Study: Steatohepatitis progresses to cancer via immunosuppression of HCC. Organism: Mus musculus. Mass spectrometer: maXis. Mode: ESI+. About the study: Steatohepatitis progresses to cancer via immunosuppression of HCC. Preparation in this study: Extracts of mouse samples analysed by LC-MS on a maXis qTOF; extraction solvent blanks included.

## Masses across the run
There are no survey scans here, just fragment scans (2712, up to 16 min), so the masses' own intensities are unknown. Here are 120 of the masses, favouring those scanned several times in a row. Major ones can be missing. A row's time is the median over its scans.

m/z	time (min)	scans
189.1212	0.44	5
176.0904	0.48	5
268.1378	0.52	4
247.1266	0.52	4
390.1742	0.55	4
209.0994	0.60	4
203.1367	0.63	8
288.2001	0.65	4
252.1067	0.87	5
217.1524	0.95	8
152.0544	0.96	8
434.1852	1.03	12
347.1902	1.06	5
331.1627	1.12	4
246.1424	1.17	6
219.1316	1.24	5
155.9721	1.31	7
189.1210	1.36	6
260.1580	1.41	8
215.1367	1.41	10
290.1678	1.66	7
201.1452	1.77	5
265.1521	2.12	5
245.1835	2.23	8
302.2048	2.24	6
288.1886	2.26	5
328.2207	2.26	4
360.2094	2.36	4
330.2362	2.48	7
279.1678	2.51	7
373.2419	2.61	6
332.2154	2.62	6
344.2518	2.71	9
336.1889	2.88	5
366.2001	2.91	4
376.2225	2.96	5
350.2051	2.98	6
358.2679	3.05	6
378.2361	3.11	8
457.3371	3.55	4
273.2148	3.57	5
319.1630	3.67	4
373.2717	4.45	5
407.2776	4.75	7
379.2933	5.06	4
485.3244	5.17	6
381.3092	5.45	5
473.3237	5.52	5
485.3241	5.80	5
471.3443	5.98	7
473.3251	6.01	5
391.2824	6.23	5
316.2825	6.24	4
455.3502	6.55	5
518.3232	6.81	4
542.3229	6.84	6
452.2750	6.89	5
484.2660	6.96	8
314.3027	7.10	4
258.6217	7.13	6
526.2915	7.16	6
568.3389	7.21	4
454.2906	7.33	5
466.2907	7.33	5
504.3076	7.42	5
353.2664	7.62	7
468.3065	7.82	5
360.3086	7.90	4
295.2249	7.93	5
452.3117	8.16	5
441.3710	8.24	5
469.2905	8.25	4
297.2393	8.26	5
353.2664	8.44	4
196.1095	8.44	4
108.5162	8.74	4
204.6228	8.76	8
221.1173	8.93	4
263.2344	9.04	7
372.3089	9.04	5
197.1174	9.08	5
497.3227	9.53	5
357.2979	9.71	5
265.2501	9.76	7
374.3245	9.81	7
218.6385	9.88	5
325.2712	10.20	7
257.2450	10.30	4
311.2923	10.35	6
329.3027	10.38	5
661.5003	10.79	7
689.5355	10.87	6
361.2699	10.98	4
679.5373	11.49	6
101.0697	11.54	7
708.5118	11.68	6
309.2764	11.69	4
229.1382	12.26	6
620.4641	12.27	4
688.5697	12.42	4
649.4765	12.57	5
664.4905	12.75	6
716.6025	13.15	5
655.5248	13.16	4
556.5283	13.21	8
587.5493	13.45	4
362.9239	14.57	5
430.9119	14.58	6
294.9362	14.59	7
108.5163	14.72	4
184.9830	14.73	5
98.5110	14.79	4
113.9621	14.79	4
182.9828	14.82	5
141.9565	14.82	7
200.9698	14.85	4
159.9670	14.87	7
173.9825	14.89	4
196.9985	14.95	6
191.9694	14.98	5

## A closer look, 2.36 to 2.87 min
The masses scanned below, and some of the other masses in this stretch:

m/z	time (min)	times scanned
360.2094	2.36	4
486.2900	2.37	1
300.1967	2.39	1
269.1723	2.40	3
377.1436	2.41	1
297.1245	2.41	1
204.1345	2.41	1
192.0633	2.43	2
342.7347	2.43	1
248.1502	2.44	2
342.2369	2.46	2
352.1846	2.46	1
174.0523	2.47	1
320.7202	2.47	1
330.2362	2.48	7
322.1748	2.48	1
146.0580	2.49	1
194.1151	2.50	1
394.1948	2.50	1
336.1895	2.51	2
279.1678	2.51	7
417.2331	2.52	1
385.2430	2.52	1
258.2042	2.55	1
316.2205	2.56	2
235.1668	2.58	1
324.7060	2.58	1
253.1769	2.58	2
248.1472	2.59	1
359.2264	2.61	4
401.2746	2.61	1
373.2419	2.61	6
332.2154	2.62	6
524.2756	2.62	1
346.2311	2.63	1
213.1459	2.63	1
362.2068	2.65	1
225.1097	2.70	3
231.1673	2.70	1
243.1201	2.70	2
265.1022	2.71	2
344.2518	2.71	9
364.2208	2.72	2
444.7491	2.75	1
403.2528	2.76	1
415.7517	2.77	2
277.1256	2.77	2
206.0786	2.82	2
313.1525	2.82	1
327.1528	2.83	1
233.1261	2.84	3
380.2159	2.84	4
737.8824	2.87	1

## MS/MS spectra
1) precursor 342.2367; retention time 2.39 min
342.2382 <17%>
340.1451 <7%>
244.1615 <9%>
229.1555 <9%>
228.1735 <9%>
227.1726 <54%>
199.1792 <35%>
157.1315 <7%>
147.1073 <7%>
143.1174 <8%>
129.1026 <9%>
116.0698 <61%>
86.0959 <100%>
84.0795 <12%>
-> Likely formula C17H31N3O4 ([M+H]+, ion C17H32N3O4+).
Fragment ions: 342.2382 C17H32N3O4+ (precursor); 244.1615 C11H22N3O3+ (loss of C6H10O); 229.1555 C16H21O+; 227.1726 C12H23N2O2+; 199.1792 C11H23N2O+; 157.1315 C8H17N2O+; 143.1174 C7H15N2O+; 129.1026 C6H13N2O+; 116.0698 C5H10NO2+; 86.0959 C5H12N+; 84.0795 C5H10N+
Ranked candidates for C17H31N3O4 [M+H]+: Ile-Ile-Pro, CCC(C)C(N)C(=O)NC(C(=O)N1CCCC1C(=O)O)C(C)CC (0.06); Ile-Leu-Pro, CCC(C)C(N)C(=O)NC(CC(C)C)C(=O)N1CCCC1C(=O)O (0.04); none of these (0.90)

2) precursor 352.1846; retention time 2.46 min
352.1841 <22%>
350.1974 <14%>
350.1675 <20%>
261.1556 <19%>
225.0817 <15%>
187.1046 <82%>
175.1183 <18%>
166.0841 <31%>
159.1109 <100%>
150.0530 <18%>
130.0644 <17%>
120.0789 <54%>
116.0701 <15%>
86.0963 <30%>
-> Best ion formula, uncertain: C17H26N3O5+.
Fragment ions: 352.1841 C17H26N3O5+ (precursor); 261.1556 C15H21N2O2+ (loss of C2H5NO3); 187.1046 C8H15N2O3+; 166.0841 C9H12NO2+; 159.1109 C7H15N2O2+; 150.0530 C8H8NO2+; 130.0644 C9H8N+; 120.0789 C8H10N+; 116.0701 C5H10NO2+; 86.0963 C5H12N+
Ranked candidates for C17H25N3O5 [M+H]+: Ser-Val-Phe, CC(C)C(NC(=O)C(N)CO)C(=O)NC(Cc1ccccc1)C(=O)O (0.31); CC(C)C(NC(=O)C(O)CN)C(=O)NC(Cc1ccccc1)C(=O)O (0.04); none of these (0.65)

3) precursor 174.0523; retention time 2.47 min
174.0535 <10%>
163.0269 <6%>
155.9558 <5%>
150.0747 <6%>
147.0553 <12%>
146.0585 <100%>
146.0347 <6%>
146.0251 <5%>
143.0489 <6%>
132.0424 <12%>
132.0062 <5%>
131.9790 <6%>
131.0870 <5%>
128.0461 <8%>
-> Best ion formula, uncertain: C10H8NO2+. This scan alone may not settle the call.
Fragment ions: 174.0535 C10H8NO2+ (precursor); 146.0585 C9H8NO+ (loss of CO); 132.0424 C8H6NO+ (loss of C2H2O)
Ranked candidates: (2-oxo-2,3-dihydro-1H-indol-3-yl)acetic acid, O=C(O)CC1C(O)=Nc2ccccc21 as [M+H-H2O]+ (0.36); 1,8b-dihydrofuro[2,3-b]indol-2-one, O=C1CC2C(=Nc3ccccc32)O1 as [M+H]+ (0.03); none of these (0.61)

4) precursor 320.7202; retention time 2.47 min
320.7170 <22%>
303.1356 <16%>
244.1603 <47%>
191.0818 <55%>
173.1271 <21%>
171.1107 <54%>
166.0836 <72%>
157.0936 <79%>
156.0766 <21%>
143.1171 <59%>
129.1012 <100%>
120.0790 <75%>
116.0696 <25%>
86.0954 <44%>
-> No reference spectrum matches. No formula scored well. Small ions: 116.0696 C5H10NO2+, 86.0954 C5H12N+. Often a marker: 86.0954 (leucine or isoleucine immonium); isomers are possible.

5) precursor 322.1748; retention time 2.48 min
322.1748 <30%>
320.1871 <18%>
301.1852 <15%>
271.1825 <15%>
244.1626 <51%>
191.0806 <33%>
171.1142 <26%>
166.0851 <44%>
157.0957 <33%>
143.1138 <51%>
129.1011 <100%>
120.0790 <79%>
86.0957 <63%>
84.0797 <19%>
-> Likely formula C16H23N3O4 ([M+H]+, ion C16H24N3O4+).
Fragment ions: 322.1748 C16H24N3O4+ (precursor); 191.0806 C10H11N2O2+; 171.1142 C13H15+; 166.0851 C9H12NO2+; 157.0957 C7H13N2O2+; 129.1011 C6H13N2O+; 120.0790 C8H10N+; 86.0957 C5H12N+; 84.0797 C5H10N+

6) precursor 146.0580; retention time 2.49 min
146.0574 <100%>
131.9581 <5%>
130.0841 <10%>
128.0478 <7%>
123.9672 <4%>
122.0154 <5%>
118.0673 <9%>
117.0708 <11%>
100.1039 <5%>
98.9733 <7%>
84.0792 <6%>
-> Composition C9H8NO+; not identified further. This scan alone may not settle the call.

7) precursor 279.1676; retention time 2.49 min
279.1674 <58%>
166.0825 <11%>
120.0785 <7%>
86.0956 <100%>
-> Likely H-Ile-Phe, CCC(C)C(N)C(=O)NC(Cc1ccccc1)C(=O)O or a close isomer (C15H22N2O3, [M+H]+).
Fragment ions: 279.1674 C15H23N2O3+ (precursor); 120.0785 C8H10N+; 86.0956 C5H12N+
Ranked candidates for C15H22N2O3 [M+H]+: H-Ile-Phe, CCC(C)C(N)C(=O)NC(Cc1ccccc1)C(=O)O (0.35); H-Leu-Phe-OH, CC(C)CC(N)C(=O)NC(Cc1ccccc1)C(=O)O (0.22); none of these (0.43)

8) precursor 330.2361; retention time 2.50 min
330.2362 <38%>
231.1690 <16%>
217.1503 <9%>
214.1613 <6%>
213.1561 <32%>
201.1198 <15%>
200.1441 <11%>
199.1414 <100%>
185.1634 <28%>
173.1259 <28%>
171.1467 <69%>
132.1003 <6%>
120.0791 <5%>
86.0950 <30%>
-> Likely formula C16H31N3O4 ([M+H]+, ion C16H32N3O4+).
Fragment ions: 330.2362 C16H32N3O4+ (precursor); 231.1690 C11H23N2O3+ (loss of C5H9NO); 213.1561 C11H21N2O2+; 201.1198 C9H17N2O3+; 199.1414 C10H19N2O2+; 185.1634 C10H21N2O+; 173.1259 C8H17N2O2+; 171.1467 C9H19N2O+; 132.1003 C6H14NO2+; 120.0791 C8H10N+; 86.0950 C5H12N+
Ranked candidates for C16H31N3O4 [M+H]+: Leu-Val-Val, CC(C)CC(N)C(=O)NC(C(=O)NC(C(=O)O)C(C)C)C(C)C (0.08); Ile-Val-Val, CCC(C)C(N)C(=O)NC(C(=O)NC(C(=O)O)C(C)C)C(C)C (0.04); none of these (0.88)

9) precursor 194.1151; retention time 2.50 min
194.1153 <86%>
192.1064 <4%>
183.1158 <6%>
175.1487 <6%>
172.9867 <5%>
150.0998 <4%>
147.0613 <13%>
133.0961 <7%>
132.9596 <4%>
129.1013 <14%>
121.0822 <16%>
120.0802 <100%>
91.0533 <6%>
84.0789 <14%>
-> [M+H]+ of C11H15NO2, probably Ethyl L-phenylalanate, CCOC(=O)C(N)Cc1ccccc1. Class: Carboxylic acids and derivatives. This scan alone may not settle the call.
Fragment ions: 194.1153 C11H16NO2+ (precursor); 120.0802 C8H10N+ phenylalanine immonium; 91.0533 C7H7+ benzyl/tropylium; 84.0789 C5H10N+
Ranked candidates for C11H15NO2 [M+H]+: Ethyl L-phenylalanate, CCOC(=O)C(N)Cc1ccccc1 (0.75); none of these (0.25)

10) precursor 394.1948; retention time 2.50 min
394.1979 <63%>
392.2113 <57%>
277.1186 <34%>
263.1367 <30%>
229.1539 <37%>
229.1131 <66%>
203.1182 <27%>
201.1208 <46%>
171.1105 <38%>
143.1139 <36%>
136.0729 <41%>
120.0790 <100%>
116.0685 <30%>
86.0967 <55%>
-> Likely formula C19H27N3O6 ([M+H]+, ion C19H28N3O6+). This scan alone may not settle the call.
Fragment ions: 394.1979 C19H28N3O6+ (precursor); 263.1367 C14H19N2O3+; 229.1539 C11H21N2O3+; 201.1208 C9H17N2O3+; 171.1105 C8H15N2O2+; 136.0729 C8H10NO+; 120.0790 C8H10N+; 116.0685 C5H10NO2+; 86.0967 C5H12N+
Ranked candidates for C19H27N3O6 [M+H]+: Asp-Leu-Phe, CC(C)CC(NC(=O)C(N)CC(=O)O)C(=O)NC(Cc1ccccc1)C(=O)O (0.11); Leu-Asp-Phe, CC(C)CC(N)C(=O)NC(CC(=O)O)C(=O)NC(Cc1ccccc1)C(=O)O (0.04); Asp-Ile-Phe, CCC(C)C(NC(=O)C(N)CC(=O)O)C(=O)NC(Cc1ccccc1)C(=O)O (0.04); Leu-Phe-Asp, CC(C)CC(N)C(=O)NC(Cc1ccccc1)C(=O)NC(CC(=O)O)C(=O)O (0.03); none of these (0.78)

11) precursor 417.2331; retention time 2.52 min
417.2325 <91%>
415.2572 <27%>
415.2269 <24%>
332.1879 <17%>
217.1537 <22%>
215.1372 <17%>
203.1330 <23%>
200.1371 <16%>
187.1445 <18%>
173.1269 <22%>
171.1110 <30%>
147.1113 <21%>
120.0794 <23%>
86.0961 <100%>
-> Likely formula C18H32N4O7 ([M+H]+, ion C18H33N4O7+). This scan alone may not settle the call.
Fragment ions: 417.2325 C18H33N4O7+ (precursor); 217.1537 C10H21N2O3+; 215.1372 C10H19N2O3+; 200.1371 C9H18N3O2+; 173.1269 C8H17N2O2+; 171.1110 C8H15N2O2+; 147.1113 C6H15N2O2+; 120.0794 C8H10N+; 86.0961 C5H12N+

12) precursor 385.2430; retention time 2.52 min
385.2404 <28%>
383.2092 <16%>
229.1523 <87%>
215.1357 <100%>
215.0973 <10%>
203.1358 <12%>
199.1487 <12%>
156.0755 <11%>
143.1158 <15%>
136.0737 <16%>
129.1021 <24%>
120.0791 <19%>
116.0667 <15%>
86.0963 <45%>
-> Likely formula C18H32N4O5 ([M+H]+, ion C18H33N4O5+).
Fragment ions: 385.2404 C18H33N4O5+ (precursor); 229.1523 C11H21N2O3+; 215.1357 C10H19N2O3+; 203.1358 C9H19N2O3+; 156.0755 C6H10N3O2+; 143.1158 C7H15N2O+; 136.0737 C8H10NO+; 129.1021 C6H13N2O+; 120.0791 C8H10N+; 86.0963 C5H12N+

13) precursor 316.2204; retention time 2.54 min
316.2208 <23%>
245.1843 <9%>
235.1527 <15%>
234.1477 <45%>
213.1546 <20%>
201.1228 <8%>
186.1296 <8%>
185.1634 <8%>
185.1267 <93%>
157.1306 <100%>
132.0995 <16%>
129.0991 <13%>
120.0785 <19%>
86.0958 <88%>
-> Likely formula C15H29N3O4 ([M+H]+, ion C15H30N3O4+).
Fragment ions: 316.2208 C15H30N3O4+ (precursor); 245.1843 C12H25N2O3+ (loss of C3H5NO); 234.1477 C14H20NO2+; 201.1228 C9H17N2O3+; 185.1634 C10H21N2O+; 185.1267 C9H17N2O2+; 157.1306 C8H17N2O+; 132.0995 C6H14NO2+; 120.0785 C8H10N+; 86.0958 C5H12N+

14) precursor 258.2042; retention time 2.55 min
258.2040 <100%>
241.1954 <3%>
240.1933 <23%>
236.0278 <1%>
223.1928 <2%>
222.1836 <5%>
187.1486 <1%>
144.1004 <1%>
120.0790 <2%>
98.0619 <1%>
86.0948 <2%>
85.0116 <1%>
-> Best ion formula, uncertain: C14H28NO3+.
Fragment ions: 258.2040 C14H28NO3+ (precursor); 240.1933 C14H26NO2+ (loss of H2O); 222.1836 C14H24NO+ (loss of 2 H2O); 144.1004 C7H14NO2+; 120.0790 C8H10N+; 86.0948 C5H12N+

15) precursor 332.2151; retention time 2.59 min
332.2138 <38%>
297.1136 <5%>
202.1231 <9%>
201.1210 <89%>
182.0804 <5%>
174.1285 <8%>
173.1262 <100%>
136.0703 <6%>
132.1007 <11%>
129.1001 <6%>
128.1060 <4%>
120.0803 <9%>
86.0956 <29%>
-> Likely formula C15H29N3O5 ([M+H]+, ion C15H30N3O5+). Class: Carboxylic acids and derivatives.
Fragment ions: 332.2138 C15H30N3O5+ (precursor); 201.1210 C9H17N2O3+; 182.0804 C9H12NO3+; 173.1262 C8H17N2O2+; 136.0703 C3H10N3O3+; 132.1007 C6H14NO2+; 129.1001 C6H13N2O+; 128.1060 C7H14NO+; 120.0803 C8H10N+; 86.0956 C5H12N+
Ranked candidates for C15H29N3O5 [M+H]+: Ser-Leu-Leu, CC(C)CC(NC(=O)C(CC(C)C)NC(=O)C(N)CO)C(=O)O (0.23); Ser-Leu-Ile, CCC(C)C(NC(=O)C(CC(C)C)NC(=O)C(N)CO)C(=O)O (0.09); Ser-Ile-Leu, CCC(C)C(NC(=O)C(N)CO)C(=O)NC(CC(C)C)C(=O)O (0.07); Ser-Ile-Ile, CCC(C)C(NC(=O)C(NC(=O)C(N)CO)C(C)CC)C(=O)O (0.05); none of these (0.56)

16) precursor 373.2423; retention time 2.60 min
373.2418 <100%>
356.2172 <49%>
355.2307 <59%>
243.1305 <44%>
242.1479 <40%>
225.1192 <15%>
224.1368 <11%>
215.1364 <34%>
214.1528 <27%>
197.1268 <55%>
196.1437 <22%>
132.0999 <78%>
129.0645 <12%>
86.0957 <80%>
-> Likely formula C17H32N4O5 ([M+H]+, ion C17H33N4O5+).
Fragment ions: 373.2418 C17H33N4O5+ (precursor); 356.2172 C17H30N3O5+ (loss of NH3); 355.2307 C17H31N4O4+ (loss of H2O); 243.1305 C11H19N2O4+; 242.1479 C11H20N3O3+; 224.1368 C11H18N3O2+; 215.1364 C10H19N2O3+; 214.1528 C10H20N3O2+; 197.1268 C10H17N2O2+; 196.1437 C10H18N3O+; 132.0999 C6H14NO2+; 129.0645 C5H9N2O2+; 86.0957 C5H12N+
Ranked candidates for C17H32N4O5 [M+H]+: Gln-Leu-Leu, CC(C)CC(NC(=O)C(CC(C)C)NC(=O)C(N)CCC(N)=O)C(=O)O (0.06); Gln-Ile-Leu, CCC(C)C(NC(=O)C(N)CCC(N)=O)C(=O)NC(CC(C)C)C(=O)O (0.04); Gln-Leu-Ile, CCC(C)C(NC(=O)C(CC(C)C)NC(=O)C(N)CCC(N)=O)C(=O)O (0.03); none of these (0.87)

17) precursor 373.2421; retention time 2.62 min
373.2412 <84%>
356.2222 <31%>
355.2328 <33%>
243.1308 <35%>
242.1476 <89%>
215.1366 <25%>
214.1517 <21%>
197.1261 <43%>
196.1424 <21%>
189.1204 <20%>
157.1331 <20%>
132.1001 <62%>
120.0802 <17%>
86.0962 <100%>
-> [M+H]+ of C17H32N4O5; a weak lead is Gln-Leu-Ile, CCC(C)C(NC(=O)C(CC(C)C)NC(=O)C(N)CCC(N)=O)C(=O)O or something close to it.
Fragment ions: 373.2412 C17H33N4O5+ (precursor); 355.2328 C17H31N4O4+ (loss of H2O); 243.1308 C11H19N2O4+; 242.1476 C11H20N3O3+; 215.1366 C10H19N2O3+; 214.1517 C10H20N3O2+; 197.1261 C10H17N2O2+; 196.1424 C10H18N3O+; 189.1204 C8H17N2O3+; 157.1331 C8H17N2O+; 132.1001 C6H14NO2+; 120.0802 C8H10N+; 86.0962 C5H12N+

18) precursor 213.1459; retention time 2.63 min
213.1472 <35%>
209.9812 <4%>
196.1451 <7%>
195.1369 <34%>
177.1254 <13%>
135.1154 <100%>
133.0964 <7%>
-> Likely formula C12H20O3 ([M+H]+, ion C12H21O3+).
Fragment ions: 213.1472 C12H21O3+ (precursor); 195.1369 C12H19O2+ (loss of H2O); 177.1254 C12H17O+ (loss of 2 H2O); 135.1154 C10H15+ (loss of C2H6O3)
Ranked candidates for C12H20O3 [M+H]+: cucurbic acid, CCC=CCC1C(O)CCC1CC(=O)O (0.49); CCC=CCC1CCC(O)C1CC(=O)O (0.04); CCCCCC12OC(=O)CC1CCC2O (0.03); none of these (0.44)

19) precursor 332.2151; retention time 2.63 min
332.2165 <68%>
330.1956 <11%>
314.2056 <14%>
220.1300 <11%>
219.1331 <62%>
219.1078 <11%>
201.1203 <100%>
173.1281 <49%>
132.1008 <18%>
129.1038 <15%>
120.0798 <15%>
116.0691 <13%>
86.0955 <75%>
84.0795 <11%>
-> Best ion formula, uncertain: C15H30N3O5+.
Fragment ions: 332.2165 C15H30N3O5+ (precursor); 314.2056 C15H28N3O4+ (loss of H2O); 220.1300 C13H18NO2+; 219.1331 C9H19N2O4+; 201.1203 C9H17N2O3+; 173.1281 C8H17N2O2+; 132.1008 C6H14NO2+; 120.0798 C8H10N+; 116.0691 C5H10NO2+; 86.0955 C5H12N+; 84.0795 C5H10N+
Ranked candidates for C15H29N3O5 [M+H]+: Ser-Leu-Leu, CC(C)CC(NC(=O)C(CC(C)C)NC(=O)C(N)CO)C(=O)O (0.14); Ser-Ile-Leu, CCC(C)C(NC(=O)C(N)CO)C(=O)NC(CC(C)C)C(=O)O (0.06); Ser-Leu-Ile, CCC(C)C(NC(=O)C(CC(C)C)NC(=O)C(N)CO)C(=O)O (0.05); Ser-Ile-Ile, CCC(C)C(NC(=O)C(NC(=O)C(N)CO)C(C)CC)C(=O)O (0.04); none of these (0.71)

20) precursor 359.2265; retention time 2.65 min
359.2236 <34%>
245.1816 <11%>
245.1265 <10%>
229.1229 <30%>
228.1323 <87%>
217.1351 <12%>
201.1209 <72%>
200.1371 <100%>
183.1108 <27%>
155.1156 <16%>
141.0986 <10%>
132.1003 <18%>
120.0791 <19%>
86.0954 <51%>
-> Likely formula C16H30N4O5 ([M+H]+, ion C16H31N4O5+). Class: Polypeptides.
Fragment ions: 359.2236 C16H31N4O5+ (precursor); 245.1816 C12H25N2O3+; 245.1265 C14H17N2O2+; 228.1323 C10H18N3O3+; 201.1209 C9H17N2O3+; 200.1371 C9H18N3O2+; 183.1108 C9H15N2O2+; 155.1156 C8H15N2O+; 132.1003 C6H14NO2+; 120.0791 C8H10N+; 86.0954 C5H12N+
Ranked candidates for C16H30N4O5 [M+H]+: Asn-Ile-Ile, CCC(C)C(NC(=O)C(NC(=O)C(N)CC(N)=O)C(C)CC)C(=O)O (0.07); Asn-Leu-Leu, CC(C)CC(NC(=O)C(CC(C)C)NC(=O)C(N)CC(N)=O)C(=O)O (0.05); none of these (0.88)

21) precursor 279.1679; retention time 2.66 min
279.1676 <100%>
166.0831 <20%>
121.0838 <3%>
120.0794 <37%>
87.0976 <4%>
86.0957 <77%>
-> Best ion formula, uncertain: C15H23N2O3+.
Fragment ions: 279.1676 C15H23N2O3+ (precursor); 166.0831 C9H12NO2+; 120.0794 C8H10N+; 86.0957 C5H12N+

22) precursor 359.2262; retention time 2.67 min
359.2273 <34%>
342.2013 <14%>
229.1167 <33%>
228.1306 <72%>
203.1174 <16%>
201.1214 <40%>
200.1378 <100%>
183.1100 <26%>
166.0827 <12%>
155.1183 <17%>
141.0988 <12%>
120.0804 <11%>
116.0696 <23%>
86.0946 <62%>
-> Likely formula C16H30N4O5 ([M+H]+, ion C16H31N4O5+).
Fragment ions: 359.2273 C16H31N4O5+ (precursor); 342.2013 C16H28N3O5+ (loss of NH3); 229.1167 C10H17N2O4+; 228.1306 C10H18N3O3+; 201.1214 C9H17N2O3+; 200.1378 C9H18N3O2+; 183.1100 C9H15N2O2+; 120.0804 C8H10N+; 116.0696 C5H10NO2+; 86.0946 C5H12N+
Ranked candidates for C16H30N4O5 [M+H]+: Asn-Ile-Ile, CCC(C)C(NC(=O)C(NC(=O)C(N)CC(N)=O)C(C)CC)C(=O)O (0.07); Asn-Leu-Leu, CC(C)CC(NC(=O)C(CC(C)C)NC(=O)C(N)CC(N)=O)C(=O)O (0.05); none of these (0.88)

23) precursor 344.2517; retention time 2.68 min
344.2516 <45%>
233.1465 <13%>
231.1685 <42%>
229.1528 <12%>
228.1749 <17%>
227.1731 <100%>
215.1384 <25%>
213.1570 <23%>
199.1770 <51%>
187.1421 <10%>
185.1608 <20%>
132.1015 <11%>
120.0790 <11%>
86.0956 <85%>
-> [M+H]+ of C17H33N3O4; a weak lead is Leu-Ile-Val, CCC(C)C(NC(=O)C(N)CC(C)C)C(=O)NC(C(=O)O)C(C)C or something close to it.
Fragment ions: 344.2516 C17H34N3O4+ (precursor); 233.1465 C10H21N2O4+; 231.1685 C11H23N2O3+; 229.1528 C11H21N2O3+; 227.1731 C12H23N2O2+; 215.1384 C10H19N2O3+; 213.1570 C11H21N2O2+; 199.1770 C11H23N2O+; 187.1421 C9H19N2O2+; 132.1015 C6H14NO2+; 120.0790 C8H10N+; 86.0956 C5H12N+

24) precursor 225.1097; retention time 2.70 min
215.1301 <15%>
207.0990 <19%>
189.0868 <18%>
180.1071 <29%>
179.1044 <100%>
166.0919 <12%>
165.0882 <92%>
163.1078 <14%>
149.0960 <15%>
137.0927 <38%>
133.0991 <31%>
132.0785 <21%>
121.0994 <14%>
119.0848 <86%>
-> Likely formula C12H16O4 ([M+H]+, ion C12H17O4+).
Fragment ions: 207.0990 C12H15O3+ (loss of H2O); 179.1044 C11H15O2+ (loss of CH2O2); 165.0882 C10H13O2+ (loss of C2H4O2); 149.0960 C10H13O+ (loss of C2H4O3); 133.0991 C10H13+ (loss of C2H4O4); 121.0994 C9H13+; 119.0848 C9H11+

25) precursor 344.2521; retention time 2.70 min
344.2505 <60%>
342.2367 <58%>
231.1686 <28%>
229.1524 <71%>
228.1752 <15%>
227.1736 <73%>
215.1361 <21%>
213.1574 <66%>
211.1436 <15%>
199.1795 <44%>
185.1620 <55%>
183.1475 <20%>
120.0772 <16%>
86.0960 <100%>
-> [M+H]+ of C17H33N3O4; a weak lead is Leu-Ile-Val, CCC(C)C(NC(=O)C(N)CC(C)C)C(=O)NC(C(=O)O)C(C)C or something close to it.
Fragment ions: 344.2505 C17H34N3O4+ (precursor); 231.1686 C11H23N2O3+; 229.1524 C11H21N2O3+; 227.1736 C12H23N2O2+; 215.1361 C10H19N2O3+; 213.1574 C11H21N2O2+; 211.1436 C11H19N2O2+; 199.1795 C11H23N2O+; 185.1620 C10H21N2O+; 183.1475 C10H19N2O+; 86.0960 C5H12N+

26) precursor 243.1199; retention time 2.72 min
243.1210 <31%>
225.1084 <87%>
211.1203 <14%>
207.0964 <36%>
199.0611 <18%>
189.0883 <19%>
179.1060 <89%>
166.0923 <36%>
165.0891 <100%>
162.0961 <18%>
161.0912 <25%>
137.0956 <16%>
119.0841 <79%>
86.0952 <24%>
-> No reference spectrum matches. No formula scored well. Precursor loses H2O to 225.1084, 2 H2O to 207.0964, 3 H2O to 189.0883. Small ions: 86.0952 C5H12N+. Often a marker: 86.0952 (leucine or isoleucine immonium); isomers are possible.

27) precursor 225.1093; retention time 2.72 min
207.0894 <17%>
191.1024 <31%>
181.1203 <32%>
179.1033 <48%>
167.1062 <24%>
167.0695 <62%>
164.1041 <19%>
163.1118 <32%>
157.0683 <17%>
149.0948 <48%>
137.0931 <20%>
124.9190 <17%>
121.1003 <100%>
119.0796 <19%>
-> Composition C12H17O4+; not identified further. This scan alone may not settle the call.
Fragment ions: 181.1203 C11H17O2+ (loss of CO2); 179.1033 C11H15O2+ (loss of CH2O2); 167.1062 C10H15O2+ (loss of C2H2O2); 167.0695 C9H11O3+ (loss of C3H6O); 163.1118 C11H15O+ (loss of CH2O3); 149.0948 C10H13O+ (loss of C2H4O3); 121.1003 C9H13+

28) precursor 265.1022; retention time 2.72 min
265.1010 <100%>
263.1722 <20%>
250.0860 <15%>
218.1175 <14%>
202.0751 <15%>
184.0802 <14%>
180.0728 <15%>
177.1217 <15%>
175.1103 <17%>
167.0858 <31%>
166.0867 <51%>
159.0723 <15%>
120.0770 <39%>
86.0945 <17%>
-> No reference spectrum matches. No formula scored well. Small ions: 86.0945 C5H12N+. Often a marker: 86.0945 (leucine or isoleucine immonium); isomers are possible.

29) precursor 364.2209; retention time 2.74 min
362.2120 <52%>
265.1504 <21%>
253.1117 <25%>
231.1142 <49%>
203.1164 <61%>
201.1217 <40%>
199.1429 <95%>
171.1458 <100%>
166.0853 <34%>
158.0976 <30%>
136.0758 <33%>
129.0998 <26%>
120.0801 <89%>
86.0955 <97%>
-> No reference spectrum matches. No formula scored well. Small ions: 120.0801 C8H10N+, 86.0955 C5H12N+. Often a marker: 120.0801 (phenylalanine immonium), 86.0955 (leucine or isoleucine immonium); isomers are possible.

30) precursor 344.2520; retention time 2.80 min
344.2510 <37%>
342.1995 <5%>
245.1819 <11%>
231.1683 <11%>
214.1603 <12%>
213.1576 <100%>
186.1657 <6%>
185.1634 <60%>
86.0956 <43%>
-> [M+H]+ of C17H33N3O4; a weak lead is Ile-Val-Leu, CCC(C)C(N)C(=O)NC(C(=O)NC(CC(C)C)C(=O)O)C(C)C or something close to it.
Fragment ions: 344.2510 C17H34N3O4+ (precursor); 245.1819 C12H25N2O3+ (loss of C5H9NO); 231.1683 C11H23N2O3+; 213.1576 C11H21N2O2+; 185.1634 C10H21N2O+; 86.0956 C5H12N+

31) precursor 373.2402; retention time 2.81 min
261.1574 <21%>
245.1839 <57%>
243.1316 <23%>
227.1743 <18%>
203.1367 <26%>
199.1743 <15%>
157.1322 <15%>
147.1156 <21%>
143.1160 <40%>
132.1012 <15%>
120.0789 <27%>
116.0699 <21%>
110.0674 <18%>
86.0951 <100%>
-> Likely formula C17H32N4O5 ([M+H]+, ion C17H33N4O5+). This scan alone may not settle the call.
Fragment ions: 261.1574 C15H21N2O2+; 245.1839 C12H25N2O3+; 243.1316 C11H19N2O4+; 227.1743 C12H23N2O2+; 203.1367 C9H19N2O3+; 157.1322 C8H17N2O+; 147.1156 C11H15+; 143.1160 C7H15N2O+; 132.1012 C6H14NO2+; 120.0789 C8H10N+; 116.0699 C5H10NO2+; 86.0951 C5H12N+

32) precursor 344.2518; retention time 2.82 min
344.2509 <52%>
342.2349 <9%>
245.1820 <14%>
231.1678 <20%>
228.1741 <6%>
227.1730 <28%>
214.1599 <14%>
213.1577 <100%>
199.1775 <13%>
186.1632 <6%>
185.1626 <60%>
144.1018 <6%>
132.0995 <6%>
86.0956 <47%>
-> [M+H]+ of C17H33N3O4; a weak lead is Ile-Val-Leu, CCC(C)C(N)C(=O)NC(C(=O)NC(CC(C)C)C(=O)O)C(C)C or something close to it. Class: Polypeptides.
Fragment ions: 344.2509 C17H34N3O4+ (precursor); 245.1820 C12H25N2O3+ (loss of C5H9NO); 231.1678 C11H23N2O3+; 227.1730 C12H23N2O2+; 213.1577 C11H21N2O2+; 199.1775 C11H23N2O+; 185.1626 C10H21N2O+; 144.1018 C7H14NO2+; 132.0995 C6H14NO2+; 86.0956 C5H12N+

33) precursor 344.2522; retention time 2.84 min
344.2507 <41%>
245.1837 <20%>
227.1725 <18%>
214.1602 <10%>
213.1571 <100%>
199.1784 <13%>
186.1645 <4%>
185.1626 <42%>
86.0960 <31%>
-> Likely formula C17H33N3O4 ([M+H]+, ion C17H34N3O4+).
Fragment ions: 344.2507 C17H34N3O4+ (precursor); 245.1837 C12H25N2O3+ (loss of C5H9NO); 227.1725 C12H23N2O2+; 213.1571 C11H21N2O2+; 199.1784 C11H23N2O+; 185.1626 C10H21N2O+; 86.0960 C5H12N+

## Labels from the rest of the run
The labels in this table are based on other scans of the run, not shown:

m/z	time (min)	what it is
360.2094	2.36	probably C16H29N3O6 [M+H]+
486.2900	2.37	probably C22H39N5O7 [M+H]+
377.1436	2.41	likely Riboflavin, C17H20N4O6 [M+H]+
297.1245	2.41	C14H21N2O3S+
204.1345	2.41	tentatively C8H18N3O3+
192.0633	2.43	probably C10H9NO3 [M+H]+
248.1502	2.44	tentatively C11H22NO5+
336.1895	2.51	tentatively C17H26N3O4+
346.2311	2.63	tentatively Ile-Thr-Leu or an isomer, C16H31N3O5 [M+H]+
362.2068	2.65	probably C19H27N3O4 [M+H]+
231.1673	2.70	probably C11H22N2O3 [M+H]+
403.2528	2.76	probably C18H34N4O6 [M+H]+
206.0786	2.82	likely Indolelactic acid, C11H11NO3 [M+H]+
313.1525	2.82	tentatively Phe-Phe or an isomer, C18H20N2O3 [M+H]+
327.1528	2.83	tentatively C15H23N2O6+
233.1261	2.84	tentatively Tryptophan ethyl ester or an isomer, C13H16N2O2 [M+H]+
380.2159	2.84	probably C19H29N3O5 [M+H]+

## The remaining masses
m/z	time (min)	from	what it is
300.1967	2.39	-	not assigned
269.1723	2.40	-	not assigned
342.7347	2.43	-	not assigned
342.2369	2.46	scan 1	probably C17H31N3O4 [M+H]+
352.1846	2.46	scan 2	tentatively C17H26N3O5+
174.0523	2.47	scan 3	tentatively C10H8NO2+
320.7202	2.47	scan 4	not assigned
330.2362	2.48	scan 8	probably C16H31N3O4 [M+H]+
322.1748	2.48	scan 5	probably C16H23N3O4 [M+H]+
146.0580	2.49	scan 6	probably C9H8NO+
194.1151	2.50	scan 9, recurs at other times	likely Ethyl L-phenylalanate, C11H15NO2 [M+H]+ (perhaps background, or a peak's tail)
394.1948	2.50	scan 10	probably C19H27N3O6 [M+H]+
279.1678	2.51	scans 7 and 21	likely H-Ile-Phe or an isomer, C15H22N2O3 [M+H]+
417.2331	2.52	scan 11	probably C18H32N4O7 [M+H]+
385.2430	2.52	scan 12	probably C18H32N4O5 [M+H]+
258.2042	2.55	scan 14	tentatively C14H28NO3+
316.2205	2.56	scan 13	probably C15H29N3O4 [M+H]+
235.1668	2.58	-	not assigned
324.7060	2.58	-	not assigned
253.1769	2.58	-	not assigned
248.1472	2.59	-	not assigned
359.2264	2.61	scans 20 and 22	probably C16H30N4O5 [M+H]+
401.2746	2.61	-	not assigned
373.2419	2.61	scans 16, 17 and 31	tentatively Gln-Leu-Ile or an isomer, C17H32N4O5 [M+H]+
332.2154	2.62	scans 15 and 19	probably C15H29N3O5 [M+H]+
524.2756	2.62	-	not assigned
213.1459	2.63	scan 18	probably C12H20O3 [M+H]+
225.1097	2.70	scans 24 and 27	probably C12H16O4 [M+H]+
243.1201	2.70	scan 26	not assigned
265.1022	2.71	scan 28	not assigned
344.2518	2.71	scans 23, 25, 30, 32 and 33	tentatively Leu-Ile-Val or an isomer, C17H33N3O4 [M+H]+
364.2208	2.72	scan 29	not assigned
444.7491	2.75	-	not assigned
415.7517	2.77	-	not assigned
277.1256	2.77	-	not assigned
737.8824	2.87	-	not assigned